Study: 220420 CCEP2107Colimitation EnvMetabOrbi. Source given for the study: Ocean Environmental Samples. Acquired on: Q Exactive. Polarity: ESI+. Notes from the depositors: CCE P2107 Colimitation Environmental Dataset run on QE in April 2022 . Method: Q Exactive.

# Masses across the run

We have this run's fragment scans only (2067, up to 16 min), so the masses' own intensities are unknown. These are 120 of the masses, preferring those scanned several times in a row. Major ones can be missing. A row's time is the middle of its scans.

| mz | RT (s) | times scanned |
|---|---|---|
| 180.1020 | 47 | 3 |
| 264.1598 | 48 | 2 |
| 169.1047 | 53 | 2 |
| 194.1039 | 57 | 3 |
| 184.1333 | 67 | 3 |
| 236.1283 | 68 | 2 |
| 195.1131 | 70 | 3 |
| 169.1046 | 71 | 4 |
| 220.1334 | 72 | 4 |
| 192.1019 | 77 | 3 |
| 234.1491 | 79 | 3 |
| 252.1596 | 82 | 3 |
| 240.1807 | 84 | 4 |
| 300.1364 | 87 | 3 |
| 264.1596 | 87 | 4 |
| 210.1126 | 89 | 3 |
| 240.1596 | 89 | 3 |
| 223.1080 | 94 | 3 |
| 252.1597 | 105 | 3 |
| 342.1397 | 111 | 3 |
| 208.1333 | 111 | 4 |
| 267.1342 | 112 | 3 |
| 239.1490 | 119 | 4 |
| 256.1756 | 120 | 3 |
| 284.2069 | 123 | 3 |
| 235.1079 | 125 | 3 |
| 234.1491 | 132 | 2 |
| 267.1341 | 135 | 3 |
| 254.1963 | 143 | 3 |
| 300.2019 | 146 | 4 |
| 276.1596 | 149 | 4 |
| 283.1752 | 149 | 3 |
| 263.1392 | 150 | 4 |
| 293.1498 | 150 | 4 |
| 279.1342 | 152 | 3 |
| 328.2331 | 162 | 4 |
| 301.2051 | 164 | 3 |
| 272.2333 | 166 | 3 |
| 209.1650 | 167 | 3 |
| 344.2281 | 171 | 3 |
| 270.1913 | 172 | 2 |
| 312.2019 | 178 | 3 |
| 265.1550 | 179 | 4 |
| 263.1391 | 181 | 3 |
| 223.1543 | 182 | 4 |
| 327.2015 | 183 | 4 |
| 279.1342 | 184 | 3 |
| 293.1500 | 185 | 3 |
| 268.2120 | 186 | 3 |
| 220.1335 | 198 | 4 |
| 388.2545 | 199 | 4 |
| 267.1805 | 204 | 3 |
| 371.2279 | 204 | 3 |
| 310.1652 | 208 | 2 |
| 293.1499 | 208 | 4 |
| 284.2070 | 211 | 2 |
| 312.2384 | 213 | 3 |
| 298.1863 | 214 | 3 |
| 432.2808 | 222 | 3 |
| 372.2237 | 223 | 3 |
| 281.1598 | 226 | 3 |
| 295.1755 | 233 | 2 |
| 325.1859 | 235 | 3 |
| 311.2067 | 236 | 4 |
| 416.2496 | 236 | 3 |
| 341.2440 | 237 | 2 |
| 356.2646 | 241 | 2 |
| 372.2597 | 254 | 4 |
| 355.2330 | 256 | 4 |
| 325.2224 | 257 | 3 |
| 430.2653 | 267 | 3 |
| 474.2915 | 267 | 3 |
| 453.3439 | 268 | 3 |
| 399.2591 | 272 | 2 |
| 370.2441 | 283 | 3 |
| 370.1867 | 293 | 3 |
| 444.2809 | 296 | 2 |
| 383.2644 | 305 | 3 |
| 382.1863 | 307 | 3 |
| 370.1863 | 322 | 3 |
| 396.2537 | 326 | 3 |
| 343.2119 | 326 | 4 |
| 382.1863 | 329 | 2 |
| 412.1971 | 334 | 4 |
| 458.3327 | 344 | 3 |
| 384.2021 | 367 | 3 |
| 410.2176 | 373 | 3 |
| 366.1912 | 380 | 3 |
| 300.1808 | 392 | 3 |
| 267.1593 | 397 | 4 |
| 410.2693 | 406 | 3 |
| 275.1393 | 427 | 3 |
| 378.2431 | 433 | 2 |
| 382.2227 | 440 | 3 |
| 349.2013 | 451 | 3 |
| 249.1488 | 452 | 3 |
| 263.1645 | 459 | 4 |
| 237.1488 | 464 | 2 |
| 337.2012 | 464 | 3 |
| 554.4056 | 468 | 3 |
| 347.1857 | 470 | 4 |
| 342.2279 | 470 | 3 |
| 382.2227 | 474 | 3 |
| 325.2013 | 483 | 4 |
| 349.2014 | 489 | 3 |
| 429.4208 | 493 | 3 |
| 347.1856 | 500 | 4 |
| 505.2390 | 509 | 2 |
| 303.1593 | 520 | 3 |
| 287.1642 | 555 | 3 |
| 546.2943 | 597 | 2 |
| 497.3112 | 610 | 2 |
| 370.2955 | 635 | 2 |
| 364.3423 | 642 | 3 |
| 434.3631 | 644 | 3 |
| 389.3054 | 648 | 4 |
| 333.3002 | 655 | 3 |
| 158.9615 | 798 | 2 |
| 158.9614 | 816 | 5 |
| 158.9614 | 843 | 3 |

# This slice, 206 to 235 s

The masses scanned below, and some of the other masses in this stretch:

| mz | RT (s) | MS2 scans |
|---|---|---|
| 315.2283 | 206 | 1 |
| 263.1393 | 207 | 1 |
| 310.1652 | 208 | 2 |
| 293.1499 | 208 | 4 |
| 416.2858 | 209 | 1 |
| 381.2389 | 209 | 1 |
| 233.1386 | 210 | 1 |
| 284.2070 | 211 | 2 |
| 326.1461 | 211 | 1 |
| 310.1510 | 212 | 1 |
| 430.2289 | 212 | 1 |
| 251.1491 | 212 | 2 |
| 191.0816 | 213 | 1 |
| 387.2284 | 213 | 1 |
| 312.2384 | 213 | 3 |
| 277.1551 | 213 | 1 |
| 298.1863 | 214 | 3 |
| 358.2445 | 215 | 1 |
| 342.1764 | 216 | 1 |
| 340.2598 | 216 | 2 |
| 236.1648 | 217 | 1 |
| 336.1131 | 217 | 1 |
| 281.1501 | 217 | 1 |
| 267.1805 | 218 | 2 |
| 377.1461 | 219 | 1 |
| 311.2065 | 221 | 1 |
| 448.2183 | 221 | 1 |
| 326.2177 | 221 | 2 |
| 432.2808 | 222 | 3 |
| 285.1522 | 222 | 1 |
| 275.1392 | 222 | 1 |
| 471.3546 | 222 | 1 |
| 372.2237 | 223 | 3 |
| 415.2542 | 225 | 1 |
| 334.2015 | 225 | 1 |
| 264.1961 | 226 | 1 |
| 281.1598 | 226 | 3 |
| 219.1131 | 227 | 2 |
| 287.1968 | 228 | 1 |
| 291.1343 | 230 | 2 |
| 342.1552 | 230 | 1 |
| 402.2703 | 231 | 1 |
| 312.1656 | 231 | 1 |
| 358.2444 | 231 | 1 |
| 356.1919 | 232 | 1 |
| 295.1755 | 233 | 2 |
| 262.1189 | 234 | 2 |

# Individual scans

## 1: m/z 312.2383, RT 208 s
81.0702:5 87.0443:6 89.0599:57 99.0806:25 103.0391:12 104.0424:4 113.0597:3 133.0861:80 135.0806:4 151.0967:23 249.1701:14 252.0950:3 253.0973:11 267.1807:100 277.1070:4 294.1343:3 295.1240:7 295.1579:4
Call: C14H34NO6+; most likely C14H30O6 as [M+NH4]+. No structure assigned. This scan alone may not settle the call. Confidence 0.79.
Assigned peaks: 81.0702 C6H9+ | 87.0443 C4H7O2+ | 89.0599 C4H9O2+ | 99.0806 C6H11O+ | 103.0391 C4H7O3+ | 133.0861 C6H13O3+ | 135.0806 C9H11O+ | 151.0967 C6H15O4+ | 249.1701 C12H25O5+ | 267.1807 C12H27O6+ (C2H7N lost)

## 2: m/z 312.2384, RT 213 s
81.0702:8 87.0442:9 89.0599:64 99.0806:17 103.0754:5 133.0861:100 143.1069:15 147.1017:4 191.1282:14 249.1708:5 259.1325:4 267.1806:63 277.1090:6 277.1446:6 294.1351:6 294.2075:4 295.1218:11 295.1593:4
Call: C14H34NO6+; most likely C14H30O6 as [M+NH4]+. No structure assigned. This scan alone may not settle the call. Confidence 0.86.
Assigned peaks: 81.0702 C6H9+ | 87.0442 C4H7O2+ | 89.0599 C4H9O2+ | 99.0806 C6H11O+ | 103.0754 C5H11O2+ | 133.0861 C6H13O3+ | 143.1069 C8H15O2+ | 147.1017 C7H15O3+ | 249.1708 C12H25O5+ | 267.1806 C12H27O6+ (C2H7N lost)

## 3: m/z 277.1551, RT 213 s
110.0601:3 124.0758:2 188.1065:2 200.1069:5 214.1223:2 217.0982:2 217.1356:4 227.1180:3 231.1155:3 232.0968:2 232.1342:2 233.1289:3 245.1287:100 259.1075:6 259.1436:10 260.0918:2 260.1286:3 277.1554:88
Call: Ion formula C15H21N2O3+; adduct and structure open. Confidence 0.98.
Assigned peaks: 200.1069 C13H14NO+ (C2H7NO2 lost) | 245.1287 C14H17N2O2+ (CH4O lost) | 259.1436 C15H19N2O2+ (H2O lost) | 277.1554 C15H21N2O3+ (precursor)

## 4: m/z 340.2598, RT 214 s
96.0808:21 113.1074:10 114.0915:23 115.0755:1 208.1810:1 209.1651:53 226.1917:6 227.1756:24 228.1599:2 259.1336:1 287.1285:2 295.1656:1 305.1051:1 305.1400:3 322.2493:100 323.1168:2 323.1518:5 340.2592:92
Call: Tentatively O=C1CCCCCNC(=O)CCCCCNC(=O)CCCCCN1 (C18H33N3O3, [M+H]+). Confidence 0.69. Class: Lactams.
Assigned peaks: 96.0808 C6H10N+ | 113.1074 C6H13N2+ | 114.0915 C6H12NO+ | 209.1651 C12H21N2O+ | 226.1917 C12H24N3O+ | 227.1756 C12H23N2O2+ | 322.2493 C18H32N3O2+ (H2O lost) | 340.2592 C18H34N3O3+ (precursor)
Structure candidates, most likely first: O=C1CCCCCNC(=O)CCCCCNC(=O)CCCCCN1 as [M+H]+ 69% | 6-[6-(6-aminohexanoylamino)hexanoylamino]hexanoic acid, NCCCCCC(=O)NCCCCCC(=O)NCCCCCC(=O)O as [M+H-H2O]+ 3% | other 28%

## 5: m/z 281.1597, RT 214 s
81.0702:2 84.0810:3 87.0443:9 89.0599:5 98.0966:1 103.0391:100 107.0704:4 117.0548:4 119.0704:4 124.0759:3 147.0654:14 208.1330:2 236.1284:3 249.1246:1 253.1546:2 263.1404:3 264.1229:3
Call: C12H25O7+; most likely C12H24O7 as [M+H]+. No structure assigned. Confidence 0.98.
Assigned peaks: 87.0443 C4H7O2+ | 89.0599 C4H9O2+ | 103.0391 C4H7O3+ | 107.0704 C4H11O3+ | 119.0704 C5H11O3+ | 147.0654 C6H11O4+

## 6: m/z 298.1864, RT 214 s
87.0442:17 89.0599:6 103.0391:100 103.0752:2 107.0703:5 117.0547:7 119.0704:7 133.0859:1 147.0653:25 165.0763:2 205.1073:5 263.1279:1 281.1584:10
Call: C12H28NO7+; most likely C12H24O7 as [M+NH4]+. No structure assigned. Confidence 0.99.
Assigned peaks: 87.0442 C4H7O2+ | 89.0599 C4H9O2+ | 103.0391 C4H7O3+ | 107.0703 C4H11O3+ | 117.0547 C5H9O3+ | 119.0704 C5H11O3+ | 147.0653 C6H11O4+ | 205.1073 C9H17O5+

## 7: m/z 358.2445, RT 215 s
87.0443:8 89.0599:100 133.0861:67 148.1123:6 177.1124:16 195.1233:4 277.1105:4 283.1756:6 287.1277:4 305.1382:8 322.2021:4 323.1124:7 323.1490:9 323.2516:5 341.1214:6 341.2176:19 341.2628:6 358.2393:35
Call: C15H36NO8+; most likely C15H32O8 as [M+NH4]+. No structure assigned. Confidence 0.96.
Assigned peaks: 87.0443 C4H7O2+ | 89.0599 C4H9O2+ | 133.0861 C6H13O3+ | 177.1124 C8H17O4+ | 195.1233 C8H19O5+ | 283.1756 C12H27O7+ (C3H9NO lost) | 341.2176 C15H33O8+ (NH3 lost)

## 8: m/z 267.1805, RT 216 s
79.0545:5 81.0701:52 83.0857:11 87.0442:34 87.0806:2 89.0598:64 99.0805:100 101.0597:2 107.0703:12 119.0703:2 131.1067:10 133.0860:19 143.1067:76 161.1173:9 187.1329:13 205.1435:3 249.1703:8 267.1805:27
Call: Ion formula C12H27O6+; adduct and structure open. Confidence 1.00.
Assigned peaks: 79.0545 C6H7+ | 81.0701 C6H9+ | 83.0857 C6H11+ | 87.0442 C4H7O2+ | 89.0598 C4H9O2+ | 99.0805 C6H11O+ | 107.0703 C4H11O3+ | 131.1067 C7H15O2+ | 133.0860 C6H13O3+ | 143.1067 C8H15O2+ | 161.1173 C8H17O3+ | 187.1329 C10H19O3+ | 249.1703 C12H25O5+ (H2O lost) | 267.1805 C12H27O6+ (precursor)

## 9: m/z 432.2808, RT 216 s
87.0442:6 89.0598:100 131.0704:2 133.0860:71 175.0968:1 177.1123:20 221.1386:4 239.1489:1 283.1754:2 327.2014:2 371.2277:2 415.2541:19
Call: [M+NH4]+ of C18H38O10, probably Nonaethylene glycol, OCCOCCOCCOCCOCCOCCOCCOCCOCCO. Confidence 0.88.
Assigned peaks: 87.0442 C4H7O2+ | 89.0598 C4H9O2+ | 133.0860 C6H13O3+ | 177.1123 C8H17O4+ | 415.2541 C18H39O10+ (NH3 lost)
Structure candidates for C18H38O10 [M+NH4]+, most likely first: Nonaethylene glycol, OCCOCCOCCOCCOCCOCCOCCOCCOCCO 88% | other 12%

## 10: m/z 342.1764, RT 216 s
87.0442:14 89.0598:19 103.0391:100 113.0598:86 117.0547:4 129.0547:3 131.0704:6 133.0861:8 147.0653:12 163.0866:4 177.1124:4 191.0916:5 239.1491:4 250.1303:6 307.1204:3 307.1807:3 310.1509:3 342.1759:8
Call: Tentative composition C13H28NO9+. This scan alone may not settle the call. Confidence 0.79.
Assigned peaks: 87.0442 C4H7O2+ | 89.0598 C4H9O2+ | 103.0391 C4H7O3+ | 113.0598 C6H9O2+ | 131.0704 C6H11O3+ | 133.0861 C6H13O3+ | 147.0653 C6H11O4+ | 177.1124 C8H17O4+ | 191.0916 C8H15O5+ | 239.1491 C10H23O6+ | 342.1759 C13H28NO9+ (precursor)

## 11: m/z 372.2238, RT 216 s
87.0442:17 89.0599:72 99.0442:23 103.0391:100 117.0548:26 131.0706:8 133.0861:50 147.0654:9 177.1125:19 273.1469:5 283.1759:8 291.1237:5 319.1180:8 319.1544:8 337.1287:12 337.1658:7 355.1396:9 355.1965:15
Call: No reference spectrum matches. Ranked ion formulas (unconfirmed): C15H34NO9+ 0.65. If right, neutral C15H30O9, [M+NH4]+. Under C15H34NO9+: peaks explained: 355.1965 C15H31O9+, 283.1759 C12H27O7+, 177.1125 C8H17O4+, 147.0654 C6H11O4+, 133.0861 C6H13O3+, 131.0706 C6H11O3+, 117.0548 C5H9O3+, 103.0391 C4H7O3+, 99.0442 C5H7O2+, 89.0599 C4H9O2+, 87.0442 C4H7O2+. Losses from the precursor: NH3 to 355.1965.

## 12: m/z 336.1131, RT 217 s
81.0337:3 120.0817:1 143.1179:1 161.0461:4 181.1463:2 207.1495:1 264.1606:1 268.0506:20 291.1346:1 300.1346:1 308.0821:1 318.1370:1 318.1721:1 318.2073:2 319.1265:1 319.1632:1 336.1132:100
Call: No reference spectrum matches. Ranked ion formulas (unconfirmed): C14H18N5O3S+ 0.12. Losses from the precursor: C5H8 to 268.0506. Low-mass fragments fit 143.1179 C7H15N2O+, 81.0337 C5H5O+.

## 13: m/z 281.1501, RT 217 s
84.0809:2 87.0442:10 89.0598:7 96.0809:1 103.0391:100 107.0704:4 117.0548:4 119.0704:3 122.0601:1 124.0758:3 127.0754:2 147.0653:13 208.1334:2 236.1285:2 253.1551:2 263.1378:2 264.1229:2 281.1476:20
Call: Tentative composition C14H21N2O4+. Confidence 0.90.
Assigned peaks: 87.0442 C4H7O2+ | 103.0391 C4H7O3+ | 107.0704 C4H11O3+ | 147.0653 C6H11O4+ | 281.1476 C14H21N2O4+ (precursor)

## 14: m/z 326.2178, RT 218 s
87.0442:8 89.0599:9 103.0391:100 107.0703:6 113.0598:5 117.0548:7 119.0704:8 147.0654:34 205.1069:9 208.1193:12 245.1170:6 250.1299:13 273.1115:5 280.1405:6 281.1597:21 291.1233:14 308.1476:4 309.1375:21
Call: C14H32NO7+; most likely C14H28O7 as [M+NH4]+. No structure assigned. Confidence 0.95.
Assigned peaks: 87.0442 C4H7O2+ | 89.0599 C4H9O2+ | 103.0391 C4H7O3+ | 107.0703 C4H11O3+ | 113.0598 C6H9O2+ | 117.0548 C5H9O3+ | 119.0704 C5H11O3+ | 147.0654 C6H11O4+ | 281.1597 C12H25O7+ (C2H7N lost)

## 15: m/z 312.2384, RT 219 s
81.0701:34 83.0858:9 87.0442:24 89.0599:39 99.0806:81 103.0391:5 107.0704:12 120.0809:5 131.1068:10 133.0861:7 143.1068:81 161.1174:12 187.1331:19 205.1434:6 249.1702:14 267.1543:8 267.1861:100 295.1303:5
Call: C14H34NO6+; most likely C14H30O6 as [M+NH4]+. No structure assigned. Confidence 0.91.
Assigned peaks: 81.0701 C6H9+ | 83.0858 C6H11+ | 87.0442 C4H7O2+ | 89.0599 C4H9O2+ | 99.0806 C6H11O+ | 103.0391 C4H7O3+ | 107.0704 C4H11O3+ | 131.1068 C7H15O2+ | 133.0861 C6H13O3+ | 143.1068 C8H15O2+ | 161.1174 C8H17O3+ | 249.1702 C12H25O5+

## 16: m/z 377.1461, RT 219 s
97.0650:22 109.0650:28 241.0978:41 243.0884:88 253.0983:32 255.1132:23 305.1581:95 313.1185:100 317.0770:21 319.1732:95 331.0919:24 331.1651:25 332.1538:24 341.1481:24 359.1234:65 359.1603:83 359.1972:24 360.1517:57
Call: Tentative composition C17H21N4O6+.

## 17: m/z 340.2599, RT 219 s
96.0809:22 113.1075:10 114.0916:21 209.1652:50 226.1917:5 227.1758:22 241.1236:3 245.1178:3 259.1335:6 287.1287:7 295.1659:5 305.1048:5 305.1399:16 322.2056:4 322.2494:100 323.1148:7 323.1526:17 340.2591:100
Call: Tentatively O=C1CCCCCNC(=O)CCCCCNC(=O)CCCCCN1 (C18H33N3O3, [M+H]+). Confidence 0.67. Class: Lactams.
Assigned peaks: 96.0809 C6H10N+ | 113.1075 C6H13N2+ | 114.0916 C6H12NO+ | 209.1652 C12H21N2O+ | 226.1917 C12H24N3O+ | 227.1758 C12H23N2O2+ | 322.2494 C18H32N3O2+ (H2O lost) | 340.2591 C18H34N3O3+ (precursor)
Structure candidates, most likely first: O=C1CCCCCNC(=O)CCCCCNC(=O)CCCCCN1 as [M+H]+ 67% | 6-[6-(6-aminohexanoylamino)hexanoylamino]hexanoic acid, NCCCCCC(=O)NCCCCCC(=O)NCCCCCC(=O)O as [M+H-H2O]+ 3% | other 30%

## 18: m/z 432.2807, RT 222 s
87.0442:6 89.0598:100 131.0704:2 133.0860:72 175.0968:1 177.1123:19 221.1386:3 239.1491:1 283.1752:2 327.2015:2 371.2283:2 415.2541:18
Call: [M+NH4]+ of C18H38O10, probably Nonaethylene glycol, OCCOCCOCCOCCOCCOCCOCCOCCOCCO. Confidence 0.88.
Assigned peaks: 87.0442 C4H7O2+ | 89.0598 C4H9O2+ | 133.0860 C6H13O3+ | 177.1123 C8H17O4+ | 415.2541 C18H39O10+ (NH3 lost)
Structure candidates for C18H38O10 [M+NH4]+, most likely first: Nonaethylene glycol, OCCOCCOCCOCCOCCOCCOCCOCCOCCO 88% | other 12%

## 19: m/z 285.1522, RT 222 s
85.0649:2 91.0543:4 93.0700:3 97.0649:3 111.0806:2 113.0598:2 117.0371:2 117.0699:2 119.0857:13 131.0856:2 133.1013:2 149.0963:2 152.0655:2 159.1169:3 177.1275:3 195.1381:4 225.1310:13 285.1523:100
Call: Tentative composition C15H25O3S+. Confidence 0.85.
Assigned peaks: 85.0649 C5H9O+ | 91.0543 C7H7+ | 93.0700 C7H9+ | 97.0649 C6H9O+ | 111.0806 C7H11O+ | 113.0598 C6H9O2+ | 117.0371 C5H9OS+ | 117.0699 C9H9+ | 119.0857 C9H11+ | 131.0856 C10H11+ | 133.1013 C10H13+ | 149.0963 C10H13O+ | 152.0655 C9H12S+• | 159.1169 C12H15+ | 177.1275 C12H17O+ | 195.1381 C12H19O2+ (C3H6OS lost) | 225.1310 C13H21OS+ (C2H4O2 lost) | 285.1523 C15H25O3S+ (precursor)

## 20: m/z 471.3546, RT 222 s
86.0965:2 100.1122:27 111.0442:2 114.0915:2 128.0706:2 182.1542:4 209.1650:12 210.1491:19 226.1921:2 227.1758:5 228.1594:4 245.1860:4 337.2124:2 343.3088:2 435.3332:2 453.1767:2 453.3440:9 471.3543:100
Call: Tentatively NCCCCCCNC(=O)CCCCC(=O)NCCCCCCNC(=O)CCCCC(=O)O or a related isomer (C24H46N4O5, [M+H]+). Confidence 0.52.
Assigned peaks: 86.0965 C5H12N+ | 100.1122 C6H14N+ | 111.0442 C6H7O2+ | 114.0915 C6H12NO+ | 128.0706 C6H10NO2+ | 182.1542 C11H20NO+ | 209.1650 C12H21N2O+ | 210.1491 C12H20NO2+ | 226.1921 C12H24N3O+ | 227.1758 C12H23N2O2+ | 228.1594 C12H22NO3+ | 245.1860 C12H25N2O3+ | 435.3332 C24H43N4O3+ (2 H2O lost) | 453.3440 C24H45N4O4+ (H2O lost) | 471.3543 C24H47N4O5+ (precursor)
Structure candidates for C24H46N4O5 [M+H]+, most likely first: NCCCCCCNC(=O)CCCCC(=O)NCCCCCCNC(=O)CCCCC(=O)O 40% | other 60%

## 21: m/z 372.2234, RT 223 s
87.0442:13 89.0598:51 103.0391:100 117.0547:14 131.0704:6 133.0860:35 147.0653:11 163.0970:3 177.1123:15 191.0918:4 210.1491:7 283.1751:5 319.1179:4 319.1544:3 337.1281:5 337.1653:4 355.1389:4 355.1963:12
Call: C15H34NO9+; most likely C15H30O9 as [M+NH4]+. No structure assigned. Confidence 0.87.
Assigned peaks: 87.0442 C4H7O2+ | 89.0598 C4H9O2+ | 103.0391 C4H7O3+ | 117.0547 C5H9O3+ | 131.0704 C6H11O3+ | 133.0860 C6H13O3+ | 147.0653 C6H11O4+ | 177.1123 C8H17O4+ | 210.1491 C12H20NO2+ | 283.1751 C12H27O7+ (C3H7NO2 lost) | 355.1963 C15H31O9+ (NH3 lost)
Structure candidates for C15H30O9 [M+NH4]+, most likely first: O=C(O)CCOCCOCCOCCOCCOCCOCCO 14% | COC(=O)COCCOCCOCCOCCOCCOCCO 8% | O=COCCOCCOCCOCCOCCOCCOCCO (in silico) 5% | other 73%

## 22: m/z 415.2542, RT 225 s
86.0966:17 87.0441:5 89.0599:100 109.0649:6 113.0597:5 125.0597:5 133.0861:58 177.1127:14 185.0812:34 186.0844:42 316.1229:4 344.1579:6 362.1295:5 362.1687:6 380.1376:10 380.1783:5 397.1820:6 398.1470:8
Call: Comes out with scan 9, and the two masses fit one molecule, C18H38O10, as [M+NH4]+ there and [M+H]+ here. Going by this scan only: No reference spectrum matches. No formula scored well. Low-mass fragments fit 133.0861 C6H13O3+, 109.0649 C7H9O+, 89.0599 C4H9O2+, 87.0441 C4H7O2+, 86.0966 C5H12N+.

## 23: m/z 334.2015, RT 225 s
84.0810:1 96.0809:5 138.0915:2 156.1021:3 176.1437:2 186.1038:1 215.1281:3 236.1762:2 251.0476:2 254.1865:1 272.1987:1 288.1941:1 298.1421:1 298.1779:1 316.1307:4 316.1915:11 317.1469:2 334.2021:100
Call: C19H28NO4+; most likely C19H27NO4 as [M+H]+. No structure assigned. Confidence 0.77.
Assigned peaks: 84.0810 C5H10N+ | 96.0809 C6H10N+ | 138.0915 C8H12NO+ | 156.1021 C8H14NO2+ | 176.1437 C12H18N+ | 215.1281 C11H19O4+ | 316.1915 C19H26NO3+ (H2O lost) | 334.2021 C19H28NO4+ (precursor)

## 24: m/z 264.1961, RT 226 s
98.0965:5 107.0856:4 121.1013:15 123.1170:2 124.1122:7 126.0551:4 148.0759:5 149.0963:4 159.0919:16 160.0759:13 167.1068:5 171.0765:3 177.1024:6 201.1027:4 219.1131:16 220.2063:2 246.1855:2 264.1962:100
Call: Tentative composition C16H26NO2+.

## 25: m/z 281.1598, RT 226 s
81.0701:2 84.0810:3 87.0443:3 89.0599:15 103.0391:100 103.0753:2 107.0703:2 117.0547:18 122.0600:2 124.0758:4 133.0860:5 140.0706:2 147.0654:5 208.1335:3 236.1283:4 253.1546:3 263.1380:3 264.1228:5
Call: C12H25O7+; most likely C12H24O7 as [M+H]+. No structure assigned. Confidence 0.97. Class: Carboxylic acids and derivatives.
Assigned peaks: 89.0599 C4H9O2+ | 103.0391 C4H7O3+ | 117.0547 C5H9O3+ | 133.0860 C6H13O3+ | 147.0654 C6H11O4+

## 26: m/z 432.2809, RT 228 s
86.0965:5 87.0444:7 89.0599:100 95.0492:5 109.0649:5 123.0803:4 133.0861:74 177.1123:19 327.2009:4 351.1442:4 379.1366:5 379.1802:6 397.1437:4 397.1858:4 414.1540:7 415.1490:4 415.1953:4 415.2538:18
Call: [M+NH4]+ of C18H38O10, probably Nonaethylene glycol, OCCOCCOCCOCCOCCOCCOCCOCCOCCO. Confidence 0.84.
Assigned peaks: 87.0444 C4H7O2+ | 89.0599 C4H9O2+ | 95.0492 C6H7O+ | 109.0649 C7H9O+ | 133.0861 C6H13O3+ | 177.1123 C8H17O4+ | 415.2538 C18H39O10+ (NH3 lost)
Structure candidates for C18H38O10 [M+NH4]+, most likely first: Nonaethylene glycol, OCCOCCOCCOCCOCCOCCOCCOCCOCCO 84% | other 16%

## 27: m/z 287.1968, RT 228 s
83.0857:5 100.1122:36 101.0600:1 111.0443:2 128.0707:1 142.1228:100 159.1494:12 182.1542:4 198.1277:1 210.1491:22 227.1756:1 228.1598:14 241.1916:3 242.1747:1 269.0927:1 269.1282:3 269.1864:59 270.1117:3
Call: C14H27N2O4+; most likely C14H26N2O4 as [M+H]+. No structure assigned. Confidence 0.96.
Assigned peaks: 83.0857 C6H11+ | 100.1122 C6H14N+ | 142.1228 C8H16NO+ | 159.1494 C8H19N2O+ | 182.1542 C11H20NO+ | 210.1491 C12H20NO2+ (C2H7NO2 lost) | 228.1598 C12H22NO3+ (C2H5NO lost) | 269.1864 C14H25N2O3+ (H2O lost)
Structure candidates for C14H26N2O4 [M+H]+, most likely first: CC(=O)NCCCCCCNC(=O)CCCCC(=O)O (in silico) 17% | other 83%

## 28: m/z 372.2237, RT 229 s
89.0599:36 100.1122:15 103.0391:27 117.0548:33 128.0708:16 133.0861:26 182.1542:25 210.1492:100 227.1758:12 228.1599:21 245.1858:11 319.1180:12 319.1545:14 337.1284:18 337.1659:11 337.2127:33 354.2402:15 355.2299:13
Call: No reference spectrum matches. No formula scored well. Low-mass fragments fit 133.0861 C6H13O3+, 128.0708 C6H10NO2+, 117.0548 C5H9O3+, 103.0391 C4H7O3+, 100.1122 C6H14N+, 89.0599 C4H9O2+.

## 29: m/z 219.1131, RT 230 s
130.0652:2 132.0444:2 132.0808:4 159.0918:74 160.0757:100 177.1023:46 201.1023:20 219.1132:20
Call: Ion formula C12H15N2O2+; adduct and structure open. Confidence 1.00.
Assigned peaks: 132.0808 C9H10N+ (C3H5NO2 lost) | 159.0918 C10H11N2+ (C2H4O2 lost) | 160.0757 C10H10NO+ (C2H5NO lost) | 177.1023 C10H13N2O+ (C2H2O lost) | 201.1023 C12H13N2O+ (H2O lost) | 219.1132 C12H15N2O2+ (precursor)

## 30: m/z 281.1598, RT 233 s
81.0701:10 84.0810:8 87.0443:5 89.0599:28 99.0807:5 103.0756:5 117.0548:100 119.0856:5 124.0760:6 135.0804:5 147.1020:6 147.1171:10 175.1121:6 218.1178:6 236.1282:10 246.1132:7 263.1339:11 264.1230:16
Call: C12H25O7+; most likely C12H24O7 as [M+H]+. No structure assigned. Confidence 0.97.
Assigned peaks: 81.0701 C6H9+ | 87.0443 C4H7O2+ | 89.0599 C4H9O2+ | 99.0807 C6H11O+ | 103.0756 C5H11O2+ | 117.0548 C5H9O3+ | 119.0856 C9H11+ | 135.0804 C9H11O+ | 147.1020 C7H15O3+ | 147.1171 C11H15+
Structure candidates for C12H24O7 [M+H]+, most likely first: COCCOCCOCCOCCOCC(=O)OC 12% | COCCOCCOCCOCCOC(=O)COC 6% | other 82%

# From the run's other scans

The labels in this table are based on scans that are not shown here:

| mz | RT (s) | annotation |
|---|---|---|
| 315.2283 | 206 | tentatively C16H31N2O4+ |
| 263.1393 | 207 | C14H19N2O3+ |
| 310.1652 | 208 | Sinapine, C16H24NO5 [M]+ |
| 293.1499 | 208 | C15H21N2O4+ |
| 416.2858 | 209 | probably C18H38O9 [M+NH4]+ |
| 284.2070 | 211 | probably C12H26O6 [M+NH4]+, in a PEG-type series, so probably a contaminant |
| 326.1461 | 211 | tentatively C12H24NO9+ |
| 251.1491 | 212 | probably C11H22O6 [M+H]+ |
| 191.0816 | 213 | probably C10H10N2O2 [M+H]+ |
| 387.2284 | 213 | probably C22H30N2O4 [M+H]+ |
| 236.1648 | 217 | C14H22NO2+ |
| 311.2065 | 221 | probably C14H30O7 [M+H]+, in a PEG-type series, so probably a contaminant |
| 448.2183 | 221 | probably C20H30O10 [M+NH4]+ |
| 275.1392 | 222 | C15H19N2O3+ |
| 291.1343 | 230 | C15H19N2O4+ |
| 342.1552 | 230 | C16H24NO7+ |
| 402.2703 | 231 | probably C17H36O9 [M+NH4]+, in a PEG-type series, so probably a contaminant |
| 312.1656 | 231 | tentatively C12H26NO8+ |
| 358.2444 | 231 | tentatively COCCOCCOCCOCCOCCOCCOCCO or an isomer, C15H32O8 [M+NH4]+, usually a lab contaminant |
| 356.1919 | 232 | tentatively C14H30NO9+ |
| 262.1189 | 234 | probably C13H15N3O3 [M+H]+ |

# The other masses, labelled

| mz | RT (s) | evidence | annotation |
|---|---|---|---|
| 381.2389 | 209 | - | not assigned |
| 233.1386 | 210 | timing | probably [M+H-H2O]+ of the molecule that gives 251.1491 (C11H22O6) |
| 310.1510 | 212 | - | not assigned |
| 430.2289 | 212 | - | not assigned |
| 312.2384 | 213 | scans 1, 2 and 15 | probably C14H30O6 [M+NH4]+ |
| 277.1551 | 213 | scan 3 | C15H21N2O3+ |
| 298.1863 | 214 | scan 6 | probably C12H24O7 [M+NH4]+ |
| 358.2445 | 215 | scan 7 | probably C15H32O8 [M+NH4]+, in a PEG-type series, so probably a contaminant |
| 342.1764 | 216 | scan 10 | tentatively C13H28NO9+ |
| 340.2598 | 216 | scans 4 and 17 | tentatively O=C1CCCCCNC(=O)CCCCCNC(=O)CCCCCN1, C18H33N3O3 [M+H]+, usually a lab contaminant |
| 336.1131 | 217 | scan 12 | not assigned |
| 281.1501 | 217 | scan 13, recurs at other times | tentatively C14H21N2O4+ (perhaps background, or a peak's tail) |
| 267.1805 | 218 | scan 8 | C12H27O6+, in a PEG-type series, so probably a contaminant |
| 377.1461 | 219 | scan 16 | tentatively C17H21N4O6+ |
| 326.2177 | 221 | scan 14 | probably C14H28O7 [M+NH4]+ |
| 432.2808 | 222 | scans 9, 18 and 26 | likely Nonaethylene glycol, C18H38O10 [M+NH4]+, usually a lab contaminant |
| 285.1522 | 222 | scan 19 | tentatively C15H25O3S+ |
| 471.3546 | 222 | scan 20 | tentatively NCCCCCCNC(=O)CCCCC(=O)NCCCCCCNC(=O)CCCCC(=O)O or an isomer, C24H46N4O5 [M+H]+, usually a lab contaminant |
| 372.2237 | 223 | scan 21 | probably C15H30O9 [M+NH4]+ |
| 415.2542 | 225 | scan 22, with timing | probably [M+H]+ of the molecule that gives 432.2808 (likely Nonaethylene glycol), usually a lab contaminant |
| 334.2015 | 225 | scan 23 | probably C19H27NO4 [M+H]+ |
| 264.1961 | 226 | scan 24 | tentatively C16H26NO2+ |
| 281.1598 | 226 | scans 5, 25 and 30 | probably C12H24O7 [M+H]+ |
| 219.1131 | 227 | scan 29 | C12H15N2O2+ |
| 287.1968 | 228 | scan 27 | probably C14H26N2O4 [M+H]+ |
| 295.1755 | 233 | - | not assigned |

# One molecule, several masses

- At 212 s, 2 masses probably come from one molecule, C11H22O6: 251.1491 [M+H]+ and 233.1386 [M+H-H2O]+.
- At 222 s, 2 masses probably come from one molecule, likely Nonaethylene glycol (C18H38O10), usually a lab contaminant: 432.2808 [M+NH4]+ and 415.2542 [M+H]+.